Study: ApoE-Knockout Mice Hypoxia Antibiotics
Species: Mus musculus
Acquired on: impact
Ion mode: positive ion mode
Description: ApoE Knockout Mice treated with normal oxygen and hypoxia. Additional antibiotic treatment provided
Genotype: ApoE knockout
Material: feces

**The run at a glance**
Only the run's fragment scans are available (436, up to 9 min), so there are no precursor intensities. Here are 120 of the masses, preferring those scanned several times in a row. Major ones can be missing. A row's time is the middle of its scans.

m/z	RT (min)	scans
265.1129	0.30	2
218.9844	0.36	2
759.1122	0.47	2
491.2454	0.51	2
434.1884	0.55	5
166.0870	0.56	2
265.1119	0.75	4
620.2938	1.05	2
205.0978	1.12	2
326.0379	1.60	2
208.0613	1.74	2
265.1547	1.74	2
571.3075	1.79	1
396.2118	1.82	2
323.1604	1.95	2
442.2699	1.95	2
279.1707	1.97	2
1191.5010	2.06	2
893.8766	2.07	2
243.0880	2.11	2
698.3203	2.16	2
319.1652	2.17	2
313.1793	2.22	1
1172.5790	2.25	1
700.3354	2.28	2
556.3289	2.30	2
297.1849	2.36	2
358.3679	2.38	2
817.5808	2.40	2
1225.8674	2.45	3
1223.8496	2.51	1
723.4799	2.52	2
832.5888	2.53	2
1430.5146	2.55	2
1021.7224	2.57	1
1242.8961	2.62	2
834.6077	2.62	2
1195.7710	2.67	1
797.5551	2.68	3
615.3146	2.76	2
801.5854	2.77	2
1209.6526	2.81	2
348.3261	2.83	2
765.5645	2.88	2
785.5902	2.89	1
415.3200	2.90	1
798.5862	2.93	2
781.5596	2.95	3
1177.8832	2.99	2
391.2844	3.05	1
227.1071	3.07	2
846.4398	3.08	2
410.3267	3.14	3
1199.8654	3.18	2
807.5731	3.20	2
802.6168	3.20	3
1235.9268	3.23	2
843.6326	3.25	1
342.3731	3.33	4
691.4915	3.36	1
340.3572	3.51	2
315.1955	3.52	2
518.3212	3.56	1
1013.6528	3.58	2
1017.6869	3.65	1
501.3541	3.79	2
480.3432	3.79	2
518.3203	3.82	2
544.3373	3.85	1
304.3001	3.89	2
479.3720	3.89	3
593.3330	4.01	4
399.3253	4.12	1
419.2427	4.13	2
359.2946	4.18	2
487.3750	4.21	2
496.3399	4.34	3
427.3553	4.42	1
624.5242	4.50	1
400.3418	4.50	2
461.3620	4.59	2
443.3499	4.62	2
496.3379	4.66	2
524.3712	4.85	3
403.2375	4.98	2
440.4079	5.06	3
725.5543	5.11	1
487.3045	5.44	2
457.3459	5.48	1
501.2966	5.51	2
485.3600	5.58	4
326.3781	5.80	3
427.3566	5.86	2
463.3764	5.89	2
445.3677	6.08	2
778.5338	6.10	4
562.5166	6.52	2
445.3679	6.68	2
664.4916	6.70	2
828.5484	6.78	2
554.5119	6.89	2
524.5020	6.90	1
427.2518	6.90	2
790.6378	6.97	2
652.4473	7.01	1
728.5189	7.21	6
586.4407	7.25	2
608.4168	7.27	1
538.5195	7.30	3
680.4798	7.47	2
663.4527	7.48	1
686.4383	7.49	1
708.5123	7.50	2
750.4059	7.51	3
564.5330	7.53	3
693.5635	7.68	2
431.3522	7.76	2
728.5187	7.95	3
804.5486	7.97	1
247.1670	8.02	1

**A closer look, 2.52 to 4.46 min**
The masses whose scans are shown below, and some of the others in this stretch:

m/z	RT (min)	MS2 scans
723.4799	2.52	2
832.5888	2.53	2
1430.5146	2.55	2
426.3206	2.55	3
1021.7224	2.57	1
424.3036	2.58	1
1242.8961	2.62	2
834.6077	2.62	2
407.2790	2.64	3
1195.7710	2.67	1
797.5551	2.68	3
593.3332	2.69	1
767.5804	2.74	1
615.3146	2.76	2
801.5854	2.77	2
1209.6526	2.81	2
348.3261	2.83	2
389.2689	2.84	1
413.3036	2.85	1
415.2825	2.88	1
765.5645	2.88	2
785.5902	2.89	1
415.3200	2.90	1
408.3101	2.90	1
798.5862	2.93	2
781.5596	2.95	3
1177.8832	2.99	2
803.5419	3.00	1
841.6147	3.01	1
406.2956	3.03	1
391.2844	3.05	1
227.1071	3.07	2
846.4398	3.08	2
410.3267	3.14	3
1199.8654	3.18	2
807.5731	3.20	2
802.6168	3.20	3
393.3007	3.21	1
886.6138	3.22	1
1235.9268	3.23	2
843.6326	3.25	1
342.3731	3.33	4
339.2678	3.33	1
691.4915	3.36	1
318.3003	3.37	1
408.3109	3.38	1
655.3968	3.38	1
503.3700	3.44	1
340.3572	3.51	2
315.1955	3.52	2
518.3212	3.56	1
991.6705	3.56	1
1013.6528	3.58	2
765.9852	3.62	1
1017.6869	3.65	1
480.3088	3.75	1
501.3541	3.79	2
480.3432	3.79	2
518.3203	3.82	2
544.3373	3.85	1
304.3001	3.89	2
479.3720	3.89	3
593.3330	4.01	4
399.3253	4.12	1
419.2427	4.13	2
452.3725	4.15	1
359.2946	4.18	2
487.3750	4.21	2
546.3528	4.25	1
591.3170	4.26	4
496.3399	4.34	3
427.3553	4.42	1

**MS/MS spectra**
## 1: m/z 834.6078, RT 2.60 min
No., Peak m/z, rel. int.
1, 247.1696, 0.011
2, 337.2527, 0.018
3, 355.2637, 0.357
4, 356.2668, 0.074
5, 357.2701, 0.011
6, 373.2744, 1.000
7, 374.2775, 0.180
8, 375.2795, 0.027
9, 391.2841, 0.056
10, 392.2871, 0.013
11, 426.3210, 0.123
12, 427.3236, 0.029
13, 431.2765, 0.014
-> Composition C48H84NO10+; not identified further. (p = 0.97). Likely class: Steroids and steroid derivatives.
Annotated peaks:
355.2637: C24H35O2+
373.2744: C24H37O3+
391.2841: C24H39O4+
426.3210: C24H44NO5+

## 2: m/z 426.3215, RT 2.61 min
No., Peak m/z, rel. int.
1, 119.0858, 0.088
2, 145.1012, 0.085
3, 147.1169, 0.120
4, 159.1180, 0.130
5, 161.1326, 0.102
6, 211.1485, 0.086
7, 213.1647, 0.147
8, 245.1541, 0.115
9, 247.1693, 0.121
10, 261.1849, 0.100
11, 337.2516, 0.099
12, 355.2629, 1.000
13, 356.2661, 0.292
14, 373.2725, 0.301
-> C24H40O5, [M+NH4]+: cholic acid or an isomer (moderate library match). CC(CCC(=O)O)C1CCC2C3C(O)CC4CC(O)CCC4(C)C3CC(O)C12C. (Lipids and lipid-like molecules > Steroids and steroid derivatives).
Annotated peaks:
119.0858: C9H11+
145.1012: C11H13+
147.1169: C11H15+
159.1180: C12H15+
161.1326: C12H17+
211.1485: C16H19+
213.1647: C16H21+
337.2516: C24H33O+
355.2629: C24H35O2+
373.2725: C24H37O3+ (loss of 2 H2O + NH3)

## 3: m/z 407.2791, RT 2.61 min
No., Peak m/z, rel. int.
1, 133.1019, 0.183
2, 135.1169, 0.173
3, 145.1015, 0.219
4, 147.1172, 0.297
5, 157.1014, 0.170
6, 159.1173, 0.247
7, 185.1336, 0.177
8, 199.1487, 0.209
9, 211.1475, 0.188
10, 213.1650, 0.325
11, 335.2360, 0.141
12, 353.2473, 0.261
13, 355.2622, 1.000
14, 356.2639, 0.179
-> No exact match. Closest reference: 1,3,12-Trihydroxycholan-24-oic acid, CC(CCC(=O)O)C1CCC2C3CCC4CC(O)CC(O)C4(C)C3CC(O)C12C ([M+H-2H2O]+ 373.2737), shifted by +34.0055 (+H2O2). Ion formula C24H39O5+. Likely change: two hydroxyls across a double bond. The link is tentative.
Annotated peaks:
133.1019: C10H13+
135.1169: C10H15+
145.1015: C11H13+
147.1172: C11H15+
157.1014: C12H13+
159.1173: C12H15+
185.1336: C14H17+
199.1487: C15H19+
211.1475: C16H19+
213.1650: C16H21+ (loss of C8H18O5)
353.2473: C24H33O2+ (loss of 3 H2O)

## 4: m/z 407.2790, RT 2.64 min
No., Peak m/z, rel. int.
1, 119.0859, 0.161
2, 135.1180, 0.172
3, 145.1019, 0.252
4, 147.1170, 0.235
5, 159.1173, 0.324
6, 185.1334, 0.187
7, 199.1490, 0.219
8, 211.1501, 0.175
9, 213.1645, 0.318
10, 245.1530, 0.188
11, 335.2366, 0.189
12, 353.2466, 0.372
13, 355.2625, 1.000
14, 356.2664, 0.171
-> Composition C24H39O5+; not identified further. (p = 1.00). Likely class: Steroids and steroid derivatives.
Annotated peaks:
119.0859: C9H11+
135.1180: C10H15+
145.1019: C11H13+
147.1170: C11H15+
159.1173: C12H15+
185.1334: C14H17+
199.1490: C15H19+
211.1501: C16H19+
213.1645: C16H21+ (loss of C8H18O5)
245.1530: C16H21O2+ (loss of C8H18O3)
335.2366: C24H31O+
353.2466: C24H33O2+ (loss of 3 H2O)

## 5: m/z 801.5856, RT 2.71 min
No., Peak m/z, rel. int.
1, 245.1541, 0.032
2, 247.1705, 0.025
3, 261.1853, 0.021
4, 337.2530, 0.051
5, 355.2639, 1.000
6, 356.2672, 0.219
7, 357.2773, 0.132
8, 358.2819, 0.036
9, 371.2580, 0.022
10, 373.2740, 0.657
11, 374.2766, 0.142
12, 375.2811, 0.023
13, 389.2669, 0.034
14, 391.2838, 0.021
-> Tentative composition C48H81O9+. A better scan would help confirm this. (p = 0.73).
Possible structures for C48H80O9 [M+H]+ (probability):
CC(CCC(=O)O)C1CCC(C)C2C(O)CC3CC(OC(=O)CCC(C)C4CCC5C6C(O)CC7CC(O)CCC7(C)C6CC(O)C45C)CCC3(C)C2CC(O)C1: 0.25
not listed: 0.75
Annotated peaks:
337.2530: C24H33O+
355.2639: C24H35O2+
357.2773: C24H37O2+
373.2740: C24H37O3+

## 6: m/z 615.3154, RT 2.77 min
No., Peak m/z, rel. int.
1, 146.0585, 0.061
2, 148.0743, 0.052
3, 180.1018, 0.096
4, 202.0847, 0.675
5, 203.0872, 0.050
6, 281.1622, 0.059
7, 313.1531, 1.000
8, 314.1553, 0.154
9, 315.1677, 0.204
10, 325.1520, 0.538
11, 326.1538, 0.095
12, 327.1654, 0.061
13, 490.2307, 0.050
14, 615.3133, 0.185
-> Likely Urobilinogen, CCC1=C(C)C(Cc2[nH]c(Cc3[nH]c(CC4NC(=O)C(C)=C4CC)c(C)c3CCC(=O)O)c(CCC(=O)O)c2C)NC1=O (C33H44N4O6, [M+Na]+). (p = 0.71). Likely class: Tetrapyrroles and derivatives.
Possible structures for C33H44N4O6 [M+Na]+ (probability):
Urobilinogen, CCC1=C(C)C(Cc2[nH]c(Cc3[nH]c(CC4NC(=O)C(C)=C4CC)c(C)c3CCC(=O)O)c(CCC(=O)O)c2C)NC1=O: 0.71
CCC1=C(C)C(Cc2[nH]c(Cc3[nH]c(CC4NC(=O)C(CC)=C4C)c(C)c3CCC(=O)O)c(CCC(=O)O)c2C)NC1=O: 0.08
not listed: 0.21
Annotated peaks:
146.0585: C7H9NNaO+
148.0743: C7H11NNaO+
180.1018: C10H14NO2+
202.0847: C10H13NNaO2+
615.3133: C33H44N4NaO6+ (precursor)

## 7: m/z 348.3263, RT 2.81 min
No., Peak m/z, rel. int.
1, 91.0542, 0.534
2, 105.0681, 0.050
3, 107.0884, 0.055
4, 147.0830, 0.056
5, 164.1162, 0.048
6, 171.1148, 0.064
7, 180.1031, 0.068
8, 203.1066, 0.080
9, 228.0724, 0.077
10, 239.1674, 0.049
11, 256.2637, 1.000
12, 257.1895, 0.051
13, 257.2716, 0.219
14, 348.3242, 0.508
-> Composition C23H42NO+; not identified further. (p = 0.95). Likely class: Benzene and substituted derivatives.
Annotated peaks:
91.0542: C7H7+
256.2637: C16H34NO+ (loss of C7H8)
348.3242: C23H42NO+ (precursor)

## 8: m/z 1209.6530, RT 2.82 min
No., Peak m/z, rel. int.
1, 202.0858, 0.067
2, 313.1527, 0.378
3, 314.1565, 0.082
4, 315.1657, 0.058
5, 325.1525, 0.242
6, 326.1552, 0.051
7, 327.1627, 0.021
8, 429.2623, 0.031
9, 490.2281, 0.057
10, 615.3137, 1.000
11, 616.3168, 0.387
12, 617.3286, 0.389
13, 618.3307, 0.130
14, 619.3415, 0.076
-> Tentative composition C66H88N8NaO12+. The selected precursor is its M+2 isotope peak.

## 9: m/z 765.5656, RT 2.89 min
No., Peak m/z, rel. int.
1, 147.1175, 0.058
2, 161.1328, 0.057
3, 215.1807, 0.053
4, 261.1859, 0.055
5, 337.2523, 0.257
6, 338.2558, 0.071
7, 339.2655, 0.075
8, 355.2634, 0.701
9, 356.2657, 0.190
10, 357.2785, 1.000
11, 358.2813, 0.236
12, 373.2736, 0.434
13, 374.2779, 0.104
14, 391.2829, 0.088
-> Tentative composition C48H77O7+. (p = 0.76).
Annotated peaks:
147.1175: C11H15+
161.1328: C12H17+
215.1807: C16H23+
261.1859: C17H25O2+
337.2523: C24H33O+
355.2634: C24H35O2+
357.2785: C24H37O2+
373.2736: C24H37O3+
391.2829: C24H39O4+

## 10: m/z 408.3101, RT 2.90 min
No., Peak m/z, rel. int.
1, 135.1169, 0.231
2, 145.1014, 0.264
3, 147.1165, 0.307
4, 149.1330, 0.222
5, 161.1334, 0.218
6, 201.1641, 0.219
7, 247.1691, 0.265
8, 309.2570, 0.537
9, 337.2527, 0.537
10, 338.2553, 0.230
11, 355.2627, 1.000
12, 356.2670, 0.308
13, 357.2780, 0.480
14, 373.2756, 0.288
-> Tentatively 7alpha-hydroxy-3-oxo-5beta-cholan-24-oate, CC(CCC(=O)O)C1CCC2C3C(O)CC4CC(=O)CCC4(C)C3CCC12C or a related isomer (C24H38O4, [M+NH4]+). (p = 0.65). Likely class: Steroids and steroid derivatives.
Possible structures for C24H38O4 [M+NH4]+ (probability):
7alpha-hydroxy-3-oxo-5beta-cholan-24-oate, CC(CCC(=O)O)C1CCC2C3C(O)CC4CC(=O)CCC4(C)C3CCC12C: 0.39
12alpha-hydroxy-3-oxo-5beta-cholan-24-oate, CC(CCC(=O)O)C1CCC2C3CCC4CC(=O)CCC4(C)C3CC(O)C12C: 0.24
3beta-Hydroxy-11-oxo-5beta-cholan-24-oic Acid, CC(CCC(=O)O)C1CCC2C3CCC4CC(O)CCC4(C)C3C(=O)CC12C: 0.06
CC(CCC(=O)O)C1CCC2C3CC(=O)C4CC(O)CCC4(C)C3CCC12C: 0.05
not listed: 0.26
Annotated peaks:
135.1169: C10H15+
145.1014: C11H13+
147.1165: C11H15+
149.1330: C11H17+
161.1334: C12H17+
201.1641: C15H21+
247.1691: C16H23O2+ (loss of C8H19NO2)
309.2570: C23H33+
337.2527: C24H33O+
355.2627: C24H35O2+ (loss of 2 H2O + NH3)
373.2756: C24H37O3+ (loss of H2O + NH3)

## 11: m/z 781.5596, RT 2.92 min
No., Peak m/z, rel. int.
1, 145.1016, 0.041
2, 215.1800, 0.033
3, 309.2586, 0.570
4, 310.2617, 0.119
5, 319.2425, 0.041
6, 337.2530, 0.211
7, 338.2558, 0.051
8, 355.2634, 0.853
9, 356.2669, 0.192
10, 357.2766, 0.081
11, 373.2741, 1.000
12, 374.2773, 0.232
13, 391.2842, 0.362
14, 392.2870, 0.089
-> Elutes with scan 10, and the two masses fit one molecule, C24H38O4, as [M+NH4]+ there and [2M+H]+ here. The ion is then C48H77O8+.
Annotated peaks:
145.1016: C11H13+
309.2586: C23H33+
319.2425: C24H31+
337.2530: C24H33O+
355.2634: C24H35O2+
373.2741: C24H37O3+
391.2842: C24H39O4+

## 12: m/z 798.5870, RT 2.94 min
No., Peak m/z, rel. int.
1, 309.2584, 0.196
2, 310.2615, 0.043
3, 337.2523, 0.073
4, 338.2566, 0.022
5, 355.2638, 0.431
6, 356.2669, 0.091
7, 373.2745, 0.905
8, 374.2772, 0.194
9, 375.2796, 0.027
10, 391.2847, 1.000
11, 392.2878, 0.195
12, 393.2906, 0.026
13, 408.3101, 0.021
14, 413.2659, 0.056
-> Comes out with scan 10, and the two masses fit one molecule, C24H38O4, as [M+NH4]+ there and [2M+NH4]+ here. That would make the ion C48H80NO8+.
Annotated peaks:
309.2584: C23H33+
337.2523: C24H33O+
355.2638: C24H35O2+
373.2745: C24H37O3+
391.2847: C24H39O4+

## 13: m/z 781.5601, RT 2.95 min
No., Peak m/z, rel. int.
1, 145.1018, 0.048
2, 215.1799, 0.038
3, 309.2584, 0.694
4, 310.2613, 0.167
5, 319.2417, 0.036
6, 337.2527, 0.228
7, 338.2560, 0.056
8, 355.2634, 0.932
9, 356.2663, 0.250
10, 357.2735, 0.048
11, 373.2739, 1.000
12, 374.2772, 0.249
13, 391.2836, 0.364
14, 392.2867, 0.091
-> Appears at about the same time as scan 10, and together they fit one molecule, C24H38O4, as [M+NH4]+ there and [2M+H]+ here. The ion is then C48H77O8+.
Annotated peaks:
145.1018: C11H13+
309.2584: C23H33+
337.2527: C24H33O+
355.2634: C24H35O2+
373.2739: C24H37O3+
391.2836: C24H39O4+

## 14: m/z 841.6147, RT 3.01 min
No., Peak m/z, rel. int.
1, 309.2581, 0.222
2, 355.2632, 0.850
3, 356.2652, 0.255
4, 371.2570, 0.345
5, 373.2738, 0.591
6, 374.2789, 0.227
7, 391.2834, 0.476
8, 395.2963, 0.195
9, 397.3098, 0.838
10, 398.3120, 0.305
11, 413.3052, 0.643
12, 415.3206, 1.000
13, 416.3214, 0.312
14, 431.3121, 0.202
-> No confident match or formula.

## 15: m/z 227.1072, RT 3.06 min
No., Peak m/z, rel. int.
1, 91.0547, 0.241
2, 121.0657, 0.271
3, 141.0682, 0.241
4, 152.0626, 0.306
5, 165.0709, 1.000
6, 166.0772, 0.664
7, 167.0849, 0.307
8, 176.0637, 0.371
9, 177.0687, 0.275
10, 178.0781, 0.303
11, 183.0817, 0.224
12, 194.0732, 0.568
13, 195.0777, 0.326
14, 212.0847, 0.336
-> Tentatively Pinosylvin methyl ether, COc1cc(O)cc(C=Cc2ccccc2)c1 (C15H14O2, [M+H]+). (p = 0.62). Likely class: Stilbenes.
Possible structures for C15H14O2 [M+H]+ (probability):
Pinosylvin methyl ether, COc1cc(O)cc(C=Cc2ccccc2)c1: 0.62
5-methoxy-2-[(E)-2-phenylethenyl]phenol, COc1ccc(C=Cc2ccccc2)c(O)c1: 0.06
not listed: 0.32
Annotated peaks:
91.0547: C7H7+ (loss of C8H8O2)
121.0657: C8H9O+ (loss of C7H6O)
152.0626: C12H8+•
165.0709: C13H9+ (loss of C2H6O2)
166.0772: C13H10+•
167.0849: C13H11+ (loss of C2H4O2)
176.0637: C14H8+•
178.0781: C14H10+•
183.0817: C13H11O+ (loss of C2H4O)
194.0732: C14H10O+•
212.0847: C14H12O2+•

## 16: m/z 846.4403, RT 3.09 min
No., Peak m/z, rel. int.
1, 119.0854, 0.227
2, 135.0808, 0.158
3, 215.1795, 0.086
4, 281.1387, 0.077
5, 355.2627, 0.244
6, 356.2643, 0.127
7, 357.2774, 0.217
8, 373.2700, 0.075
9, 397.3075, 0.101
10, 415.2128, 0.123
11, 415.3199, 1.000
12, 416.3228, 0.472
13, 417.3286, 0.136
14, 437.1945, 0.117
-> Tentative composition C48H64NO12+. Another ion of the same compound would help confirm this. (p = 0.69).
Annotated peaks:
119.0854: C9H11+
135.0808: C9H11O+
215.1795: C16H23+
281.1387: C15H21O5+
355.2627: C24H35O2+
357.2774: C24H37O2+
415.2128: C24H31O6+
415.3199: C27H43O3+
437.1945: C26H29O6+

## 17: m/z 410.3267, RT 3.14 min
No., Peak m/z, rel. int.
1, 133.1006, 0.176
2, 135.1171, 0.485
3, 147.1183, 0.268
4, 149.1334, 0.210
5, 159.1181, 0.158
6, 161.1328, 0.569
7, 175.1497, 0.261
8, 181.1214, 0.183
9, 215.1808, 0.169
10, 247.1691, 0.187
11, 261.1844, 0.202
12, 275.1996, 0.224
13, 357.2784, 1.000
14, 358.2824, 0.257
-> [M+NH4]+ of C24H40O4. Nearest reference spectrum Deoxycholic acid, CC(CCC(=O)O)C1CCC2C3CCC4CC(O)CCC4(C)C3CC(O)C12C; the fit is partial, so an isomer is as likely. Ambiguous: ChenoDeoxyCholic acid (CC(CCC(=O)O)C1CCC2C3C(O)CC4CC(O)CCC4(C)C3CCC12C) fits too.
Annotated peaks:
133.1006: C10H13+
135.1171: C10H15+
147.1183: C11H15+
149.1334: C11H17+
159.1181: C12H15+
161.1328: C12H17+
175.1497: C13H19+
215.1808: C16H23+
357.2784: C24H37O2+ (loss of 2 H2O + NH3)

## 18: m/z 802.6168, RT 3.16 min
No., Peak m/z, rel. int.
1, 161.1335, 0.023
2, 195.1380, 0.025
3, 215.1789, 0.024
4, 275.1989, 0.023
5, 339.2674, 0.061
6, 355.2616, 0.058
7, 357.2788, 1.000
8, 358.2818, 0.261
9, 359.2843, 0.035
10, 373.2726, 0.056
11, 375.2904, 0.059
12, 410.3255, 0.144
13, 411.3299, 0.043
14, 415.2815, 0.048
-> Appears at about the same time as scan 17, and the two masses fit one molecule, C24H40O4, as [M+NH4]+ there and [2M+NH4]+ here. That would make the ion C48H84NO8+.
Annotated peaks:
339.2674: C24H35O+
355.2616: C24H35O2+
357.2788: C24H37O2+
373.2726: C24H37O3+
375.2904: C24H39O3+
410.3255: C24H44NO4+

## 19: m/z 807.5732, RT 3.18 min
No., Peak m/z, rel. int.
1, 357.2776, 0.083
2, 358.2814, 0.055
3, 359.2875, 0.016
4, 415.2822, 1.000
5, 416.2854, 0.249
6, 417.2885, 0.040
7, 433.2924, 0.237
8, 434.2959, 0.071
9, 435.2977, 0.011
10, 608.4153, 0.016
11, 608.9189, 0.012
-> Comes out with scan 17, and the two masses fit one molecule, C24H40O4, as [M+NH4]+ there and [2M+Na]+ here. The ion is then C48H80NaO8+.

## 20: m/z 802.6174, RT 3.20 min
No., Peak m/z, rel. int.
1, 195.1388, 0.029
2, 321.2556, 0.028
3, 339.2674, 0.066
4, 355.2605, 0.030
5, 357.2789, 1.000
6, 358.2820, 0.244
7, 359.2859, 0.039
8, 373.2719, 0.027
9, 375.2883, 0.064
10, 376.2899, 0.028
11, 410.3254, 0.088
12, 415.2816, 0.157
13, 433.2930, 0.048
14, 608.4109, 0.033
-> Comes out with scan 17, and together they fit one molecule, C24H40O4, as [M+NH4]+ there and [2M+NH4]+ here. Without that clue: [2M+NH4]+ of C24H40O4; probably ChenoDeoxyCholic acid, CC(CCC(=O)O)C1CCC2C3C(O)CC4CC(O)CCC4(C)C3CCC12C or a near isomer. (p = 0.79). Likely class: Steroids and steroid derivatives. Another ion of the same compound would help confirm this.
Annotated peaks:
339.2674: C24H35O+
357.2789: C24H37O2+
375.2883: C24H39O3+
410.3254: C24H44NO4+

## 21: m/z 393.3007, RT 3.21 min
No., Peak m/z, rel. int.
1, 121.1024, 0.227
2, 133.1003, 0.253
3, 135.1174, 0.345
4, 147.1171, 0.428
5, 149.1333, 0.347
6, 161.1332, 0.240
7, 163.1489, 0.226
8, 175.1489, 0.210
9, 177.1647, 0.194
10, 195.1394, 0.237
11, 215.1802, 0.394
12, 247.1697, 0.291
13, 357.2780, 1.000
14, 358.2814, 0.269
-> Elutes with scan 20, and together they fit one molecule, C24H40O4, as [2M+NH4]+ there and [M+H]+ here. Without that clue: Tentatively Deoxycholic acid, CC(CCC(=O)O)C1CCC2C3CCC4CC(O)CCC4(C)C3CC(O)C12C or a related isomer (C24H40O4, [M+H]+). (p = 0.69). Likely class: Steroids and steroid derivatives.
Possible structures for C24H40O4 [M+H]+ (probability):
Deoxycholic acid, CC(CCC(=O)O)C1CCC2C3CCC4CC(O)CCC4(C)C3CC(O)C12C: 0.38
Hyodeoxycholic acid, CC(CCC(=O)O)C1CCC2C3CC(O)C4CC(O)CCC4(C)C3CCC12C: 0.11
ChenoDeoxyCholic acid, CC(CCC(=O)O)C1CCC2C3C(O)CC4CC(O)CCC4(C)C3CCC12C: 0.11
CC(CCC(=O)O)C1CCC2C3CCC4CC(O)CCC4(C)C3C(O)CC12C: 0.04
not listed: 0.36
Annotated peaks:
121.1024: C9H13+
133.1003: C10H13+
135.1174: C10H15+
147.1171: C11H15+
149.1333: C11H17+
161.1332: C12H17+
163.1489: C12H19+
175.1489: C13H19+
177.1647: C13H21+
195.1394: C12H19O2+ (loss of C12H22O2)
215.1802: C16H23+ (loss of C8H18O4)
247.1697: C16H23O2+ (loss of C8H18O2)
357.2780: C24H37O2+ (loss of 2 H2O)

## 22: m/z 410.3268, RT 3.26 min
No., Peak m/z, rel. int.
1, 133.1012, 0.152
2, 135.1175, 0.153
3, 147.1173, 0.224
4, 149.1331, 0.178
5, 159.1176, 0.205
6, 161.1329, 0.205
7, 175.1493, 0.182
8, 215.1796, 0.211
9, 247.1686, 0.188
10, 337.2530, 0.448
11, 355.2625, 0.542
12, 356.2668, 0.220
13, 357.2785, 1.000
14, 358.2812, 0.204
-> Comes out with scan 20, and the two masses fit one molecule, C24H40O4, as [2M+NH4]+ there and [M+NH4]+ here. From this scan alone: Deoxycholic acid, CC(CCC(=O)O)C1CCC2C3CCC4CC(O)CCC4(C)C3CC(O)C12C or a close isomer (C24H40O4, [M+NH4]+). (p = 0.90). Likely class: Steroids and steroid derivatives.
Possible structures for C24H40O4 [M+NH4]+ (probability):
Deoxycholic acid, CC(CCC(=O)O)C1CCC2C3CCC4CC(O)CCC4(C)C3CC(O)C12C: 0.15
Hyodeoxycholic acid, CC(CCC(=O)O)C1CCC2C3CC(O)C4CC(O)CCC4(C)C3CCC12C: 0.11
ChenoDeoxyCholic acid, CC(CCC(=O)O)C1CCC2C3C(O)CC4CC(O)CCC4(C)C3CCC12C: 0.07
CC1CCC2(C)C(C1)CC(O)C1C3CCC(C(C)CCC(=O)O)C3C(O)CC12: 0.06
CC(CCC(=O)O)C1CCC2C3CCC4CC(O)CCC4(C)C3C(O)CC12C: 0.04
not listed: 0.57
Annotated peaks:
133.1012: C10H13+
135.1175: C10H15+
147.1173: C11H15+
149.1331: C11H17+
159.1176: C12H15+
161.1329: C12H17+
175.1493: C13H19+
215.1796: C16H23+
357.2785: C24H37O2+ (loss of 2 H2O + NH3)

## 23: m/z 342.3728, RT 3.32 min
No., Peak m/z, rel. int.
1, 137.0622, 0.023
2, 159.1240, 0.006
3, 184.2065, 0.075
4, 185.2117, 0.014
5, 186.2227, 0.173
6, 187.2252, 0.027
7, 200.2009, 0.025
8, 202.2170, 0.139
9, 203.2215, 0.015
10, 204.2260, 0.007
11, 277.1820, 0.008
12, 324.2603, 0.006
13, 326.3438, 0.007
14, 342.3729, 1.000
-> C22H48NO+; most likely C22H48NO as [M]+. No structure assigned. (p = 0.91).
Possible structures for C22H48NO [M]+ (probability):
CCCCCCCCCC[N+](C)(C)CCCCCCCCCCO (in silico): 0.21
not listed: 0.79
Annotated peaks:
184.2065: C12H26N+ (loss of C10H22O)
186.2227: C12H28N+ (loss of C10H20O)
200.2009: C12H26NO+ (loss of C10H22)
202.2170: C12H28NO+ (loss of C10H20)
326.3438: C21H44NO+ (loss of CH4)
342.3729: C22H48NO+ (precursor)

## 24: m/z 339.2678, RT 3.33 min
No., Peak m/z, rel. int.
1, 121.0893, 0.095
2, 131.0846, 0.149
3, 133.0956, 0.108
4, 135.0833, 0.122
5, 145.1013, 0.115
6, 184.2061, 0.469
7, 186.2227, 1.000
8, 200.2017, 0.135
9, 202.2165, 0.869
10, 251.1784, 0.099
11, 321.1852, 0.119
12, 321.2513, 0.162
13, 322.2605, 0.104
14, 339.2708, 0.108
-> By mass alone: 145.1013 C11H13+.

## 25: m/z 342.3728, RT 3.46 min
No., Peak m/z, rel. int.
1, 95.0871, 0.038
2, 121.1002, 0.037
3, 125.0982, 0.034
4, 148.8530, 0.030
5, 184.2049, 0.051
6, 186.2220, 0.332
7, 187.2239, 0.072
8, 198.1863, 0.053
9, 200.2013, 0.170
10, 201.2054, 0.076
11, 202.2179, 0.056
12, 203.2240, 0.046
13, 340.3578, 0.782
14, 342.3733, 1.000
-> C22H48NO+; most likely C22H48NO as [M]+. No structure assigned.

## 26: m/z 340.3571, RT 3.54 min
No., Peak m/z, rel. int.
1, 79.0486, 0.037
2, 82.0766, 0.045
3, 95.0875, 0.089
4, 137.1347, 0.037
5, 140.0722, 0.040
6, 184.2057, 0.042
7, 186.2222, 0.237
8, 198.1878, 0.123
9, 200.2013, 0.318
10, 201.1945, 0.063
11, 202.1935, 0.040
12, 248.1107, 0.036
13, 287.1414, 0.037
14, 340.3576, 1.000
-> Tentative composition C22H46NO+.

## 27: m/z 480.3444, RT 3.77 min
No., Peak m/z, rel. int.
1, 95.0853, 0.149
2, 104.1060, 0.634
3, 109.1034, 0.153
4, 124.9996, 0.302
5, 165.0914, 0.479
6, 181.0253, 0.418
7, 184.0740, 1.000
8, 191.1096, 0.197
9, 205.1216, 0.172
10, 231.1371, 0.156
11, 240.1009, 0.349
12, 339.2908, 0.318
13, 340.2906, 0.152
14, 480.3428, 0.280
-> C24H51NO6P+; most likely C24H50NO6P as [M+H]+. No structure assigned. (p = 0.99). Likely class: Glycerophospholipids.
Annotated peaks:
95.0853: C7H11+
104.1060: C5H14NO+
124.9996: C2H6O4P+
165.0914: C10H13O2+
181.0253: C5H10O5P+
184.0740: C5H15NO4P+
205.1216: C13H17O2+
231.1371: C15H19O2+
339.2908: C21H39O3+
480.3428: C24H51NO6P+ (precursor)

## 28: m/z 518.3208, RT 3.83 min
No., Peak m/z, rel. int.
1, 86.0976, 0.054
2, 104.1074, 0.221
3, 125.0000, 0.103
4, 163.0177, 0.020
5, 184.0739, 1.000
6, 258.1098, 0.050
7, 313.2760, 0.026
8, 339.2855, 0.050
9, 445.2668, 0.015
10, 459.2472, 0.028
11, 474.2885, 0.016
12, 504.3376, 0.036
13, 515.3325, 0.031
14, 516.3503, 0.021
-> C26H49NO7P+; most likely C26H48NO7P as [M+H]+. No structure assigned. (p = 0.87). Likely class: Glycerophospholipids.
Annotated peaks:
86.0976: C5H12N+
104.1074: C5H14NO+
125.0000: C2H6O4P+
184.0739: C5H15NO4P+
258.1098: C8H21NO6P+

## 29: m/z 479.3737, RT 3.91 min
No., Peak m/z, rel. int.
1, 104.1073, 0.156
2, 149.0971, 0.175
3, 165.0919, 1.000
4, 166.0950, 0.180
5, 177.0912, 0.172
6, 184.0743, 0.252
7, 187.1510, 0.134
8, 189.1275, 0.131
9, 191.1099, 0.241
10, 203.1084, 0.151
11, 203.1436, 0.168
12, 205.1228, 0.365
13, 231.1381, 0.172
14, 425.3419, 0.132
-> Tentative composition C29H51O5+. (p = 0.80). Likely class: Prenol lipids.
Possible structures for C29H50O5 [M+H]+ (probability):
Cc1c(C)c2c(c(C)c1O)CCC(C)(CCCC(CO)CCCC(CO)CCCC(C)CO)O2: 0.08
Cc1c(C)c2c(c(C)c1O)CCC(C)(CCCC(C)CCCC(C)(O)CCC(O)C(C)(C)O)O2: 0.05
CCC(O)C(O)CCC(C)(O)CCCC(C)CCCC1(C)CCc2c(C)c(O)c(C)c(C)c2O1: 0.04
not listed: 0.83
Annotated peaks:
149.0971: C10H13O+
165.0919: C10H13O2+
177.0912: C11H13O2+
189.1275: C13H17O+
203.1084: C13H15O2+
203.1436: C14H19O+
205.1228: C13H17O2+
231.1381: C15H19O2+
425.3419: C29H45O2+ (loss of 3 H2O)

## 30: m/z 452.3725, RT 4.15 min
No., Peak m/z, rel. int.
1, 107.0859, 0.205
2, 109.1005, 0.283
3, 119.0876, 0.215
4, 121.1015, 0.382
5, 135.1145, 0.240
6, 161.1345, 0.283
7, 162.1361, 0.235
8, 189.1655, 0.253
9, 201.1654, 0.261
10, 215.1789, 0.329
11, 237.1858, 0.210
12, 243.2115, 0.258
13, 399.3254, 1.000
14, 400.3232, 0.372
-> Composition C27H50NO4+; not identified further. (p = 0.97).
Annotated peaks:
107.0859: C8H11+
109.1005: C8H13+
121.1015: C9H13+
189.1655: C14H21+
201.1654: C15H21+
215.1789: C16H23+
237.1858: C15H25O2+
243.2115: C18H27+
399.3254: C27H43O2+ (loss of 2 H2O + NH3)
400.3232: C26H42NO2+

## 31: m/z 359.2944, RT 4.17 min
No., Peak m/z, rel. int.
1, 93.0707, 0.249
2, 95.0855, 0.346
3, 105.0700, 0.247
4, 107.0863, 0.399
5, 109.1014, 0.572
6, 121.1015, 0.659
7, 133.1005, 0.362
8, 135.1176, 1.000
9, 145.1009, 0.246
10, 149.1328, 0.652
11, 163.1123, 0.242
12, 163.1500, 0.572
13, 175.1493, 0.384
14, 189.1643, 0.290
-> Neutral formula C24H40O3 ([M+H-H2O]+); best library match Lithocholic acid, SMILES CC(CCC(=O)O)C1CCC2C3CCC4CC(O)CCC4(C)C3CCC12C.
Annotated peaks:
95.0855: C7H11+
105.0700: C8H9+
107.0863: C8H11+
109.1014: C8H13+
121.1015: C9H13+
133.1005: C10H13+
135.1176: C10H15+
145.1009: C11H13+
149.1328: C11H17+
163.1123: C11H15O+ (loss of C13H24O)
175.1493: C13H19+ (loss of C11H20O2)
189.1643: C14H21+ (loss of C10H18O2)

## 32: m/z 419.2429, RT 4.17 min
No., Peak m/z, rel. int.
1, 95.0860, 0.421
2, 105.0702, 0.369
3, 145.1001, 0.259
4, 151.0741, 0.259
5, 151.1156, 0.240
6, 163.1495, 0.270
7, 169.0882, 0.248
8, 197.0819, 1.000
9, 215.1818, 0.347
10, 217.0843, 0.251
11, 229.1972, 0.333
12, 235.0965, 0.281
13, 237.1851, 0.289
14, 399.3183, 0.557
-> Tentative composition C24H35O6+.

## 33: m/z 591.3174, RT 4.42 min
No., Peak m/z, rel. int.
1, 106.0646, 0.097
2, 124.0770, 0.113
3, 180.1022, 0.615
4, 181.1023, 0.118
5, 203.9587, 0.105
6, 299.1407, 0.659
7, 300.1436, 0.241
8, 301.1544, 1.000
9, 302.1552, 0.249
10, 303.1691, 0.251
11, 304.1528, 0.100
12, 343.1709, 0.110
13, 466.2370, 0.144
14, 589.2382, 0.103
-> Tentative composition C33H43N4O6+. (p = 0.54). Likely class: Tetrapyrroles and derivatives.
Annotated peaks:
106.0646: C7H8N+
124.0770: C7H10NO+
180.1022: C10H14NO2+
181.1023: C14H13+
299.1407: C17H19N2O3+
301.1544: C17H21N2O3+
343.1709: C24H23O2+

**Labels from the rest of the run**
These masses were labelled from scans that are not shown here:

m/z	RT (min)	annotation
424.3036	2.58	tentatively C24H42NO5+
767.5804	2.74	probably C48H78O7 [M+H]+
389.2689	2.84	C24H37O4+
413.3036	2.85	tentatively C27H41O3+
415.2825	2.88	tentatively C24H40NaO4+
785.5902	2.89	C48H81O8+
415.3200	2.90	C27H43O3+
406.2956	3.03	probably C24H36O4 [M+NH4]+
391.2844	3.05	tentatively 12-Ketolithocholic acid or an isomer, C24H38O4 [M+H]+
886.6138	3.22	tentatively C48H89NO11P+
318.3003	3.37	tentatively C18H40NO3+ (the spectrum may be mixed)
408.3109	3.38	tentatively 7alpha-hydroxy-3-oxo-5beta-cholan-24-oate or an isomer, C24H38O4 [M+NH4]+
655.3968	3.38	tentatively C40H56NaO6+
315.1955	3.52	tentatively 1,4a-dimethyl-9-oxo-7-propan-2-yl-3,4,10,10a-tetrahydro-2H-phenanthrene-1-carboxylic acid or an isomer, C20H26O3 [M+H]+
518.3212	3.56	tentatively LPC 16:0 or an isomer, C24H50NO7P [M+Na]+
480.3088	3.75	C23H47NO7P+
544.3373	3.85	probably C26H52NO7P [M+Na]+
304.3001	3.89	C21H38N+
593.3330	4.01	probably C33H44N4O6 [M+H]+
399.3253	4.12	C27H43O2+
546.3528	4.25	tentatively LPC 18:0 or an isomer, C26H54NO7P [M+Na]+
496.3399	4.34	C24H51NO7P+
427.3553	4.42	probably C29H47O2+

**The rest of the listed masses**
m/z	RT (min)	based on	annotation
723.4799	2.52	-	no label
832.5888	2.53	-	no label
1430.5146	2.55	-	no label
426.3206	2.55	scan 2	tentatively cholic acid or an isomer, C24H40O5 [M+NH4]+
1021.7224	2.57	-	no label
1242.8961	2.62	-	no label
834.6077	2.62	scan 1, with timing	probably [2M+NH4]+ of the molecule that gives 426.3206 (tentatively cholic acid or an isomer)
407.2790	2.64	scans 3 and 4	C24H39O5+
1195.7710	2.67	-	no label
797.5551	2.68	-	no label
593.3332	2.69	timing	probably [M+H]+ of the molecule that gives 615.3146 (likely Urobilinogen)
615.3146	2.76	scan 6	likely Urobilinogen, C33H44N4O6 [M+Na]+
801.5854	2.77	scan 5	tentatively C48H81O9+
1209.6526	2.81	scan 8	perhaps an isotope peak of C66H88N8NaO12+
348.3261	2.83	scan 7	C23H42NO+
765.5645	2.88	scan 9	tentatively C48H77O7+
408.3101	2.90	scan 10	tentatively 7alpha-hydroxy-3-oxo-5beta-cholan-24-oate or an isomer, C24H38O4 [M+NH4]+
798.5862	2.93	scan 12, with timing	probably [2M+NH4]+ of the molecule that gives 408.3101 (tentatively 7alpha-hydroxy-3-oxo-5beta-cholan-24-oate or an isomer)
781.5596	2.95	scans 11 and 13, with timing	probably [2M+H]+ of the molecule that gives 408.3101 (tentatively 7alpha-hydroxy-3-oxo-5beta-cholan-24-oate or an isomer)
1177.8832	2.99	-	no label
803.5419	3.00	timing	probably [2M+Na]+ of the molecule that gives 391.2844 (tentatively 12-Ketolithocholic acid or an isomer)
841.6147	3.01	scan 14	no label
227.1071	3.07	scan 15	tentatively Pinosylvin methyl ether, C15H14O2 [M+H]+
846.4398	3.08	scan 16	tentatively C48H64NO12+
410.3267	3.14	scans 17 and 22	Deoxycholic acid or an isomer, C24H40O4 [M+NH4]+
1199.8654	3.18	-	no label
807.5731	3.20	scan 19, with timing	probably [2M+Na]+ of the molecule that gives 410.3267 (Deoxycholic acid or an isomer)
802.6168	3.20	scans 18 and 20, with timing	likely ChenoDeoxyCholic acid or an isomer, C24H40O4 [2M+NH4]+, though it may just be [2M+NH4]+ of the molecule that gives 410.3267 (Deoxycholic acid or an isomer)
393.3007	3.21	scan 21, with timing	probably [M+H]+ of the molecule that gives 410.3267 (Deoxycholic acid or an isomer)
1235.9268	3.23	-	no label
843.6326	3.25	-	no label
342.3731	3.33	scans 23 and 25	probably C22H48NO [M]+
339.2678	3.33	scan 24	no label
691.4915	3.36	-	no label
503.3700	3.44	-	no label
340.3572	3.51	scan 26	tentatively C22H46NO+
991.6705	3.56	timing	probably [2M+H]+ of the molecule that gives 518.3212 (tentatively LPC 16:0 or an isomer)
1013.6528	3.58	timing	probably [2M+Na]+ of the molecule that gives 518.3212 (tentatively LPC 16:0 or an isomer)
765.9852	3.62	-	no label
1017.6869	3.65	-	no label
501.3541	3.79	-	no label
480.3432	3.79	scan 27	probably C24H50NO6P [M+H]+
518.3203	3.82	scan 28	probably C26H48NO7P [M+H]+
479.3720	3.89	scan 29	tentatively C29H51O5+
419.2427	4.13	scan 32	tentatively C24H35O6+
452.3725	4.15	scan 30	C27H50NO4+
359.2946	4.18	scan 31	putatively Lithocholic acid, C24H40O3 [M+H-H2O]+
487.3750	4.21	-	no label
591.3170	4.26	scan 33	tentatively C33H43N4O6+

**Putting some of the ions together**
- At 2.55 min, 2 masses probably come from one molecule, tentatively cholic acid or an isomer (C24H40O5): 426.3206 [M+NH4]+ and 834.6077 [2M+NH4]+.
- At 2.76 min, 2 masses probably come from one molecule, likely Urobilinogen (C33H44N4O6): 615.3146 [M+Na]+ and 593.3332 [M+H]+.
- At 2.90 min, 3 masses probably come from one molecule, tentatively 7alpha-hydroxy-3-oxo-5beta-cholan-24-oate or an isomer (C24H38O4): 408.3101 [M+NH4]+, 781.5596 [2M+H]+ and 798.5862 [2M+NH4]+.
- At 3.05 min, 2 masses probably come from one molecule, tentatively 12-Ketolithocholic acid or an isomer (C24H38O4): 391.2844 [M+H]+ and 803.5419 [2M+Na]+.
- At 3.14 min, 3 masses probably come from one molecule, Deoxycholic acid or an isomer (C24H40O4): 410.3267 [M+NH4]+, 393.3007 [M+H]+ and 807.5731 [2M+Na]+.
- At 3.56 min, 3 masses probably come from one molecule, tentatively LPC 16:0 or an isomer (C24H50NO7P): 518.3212 [M+Na]+, 991.6705 [2M+H]+ and 1013.6528 [2M+Na]+.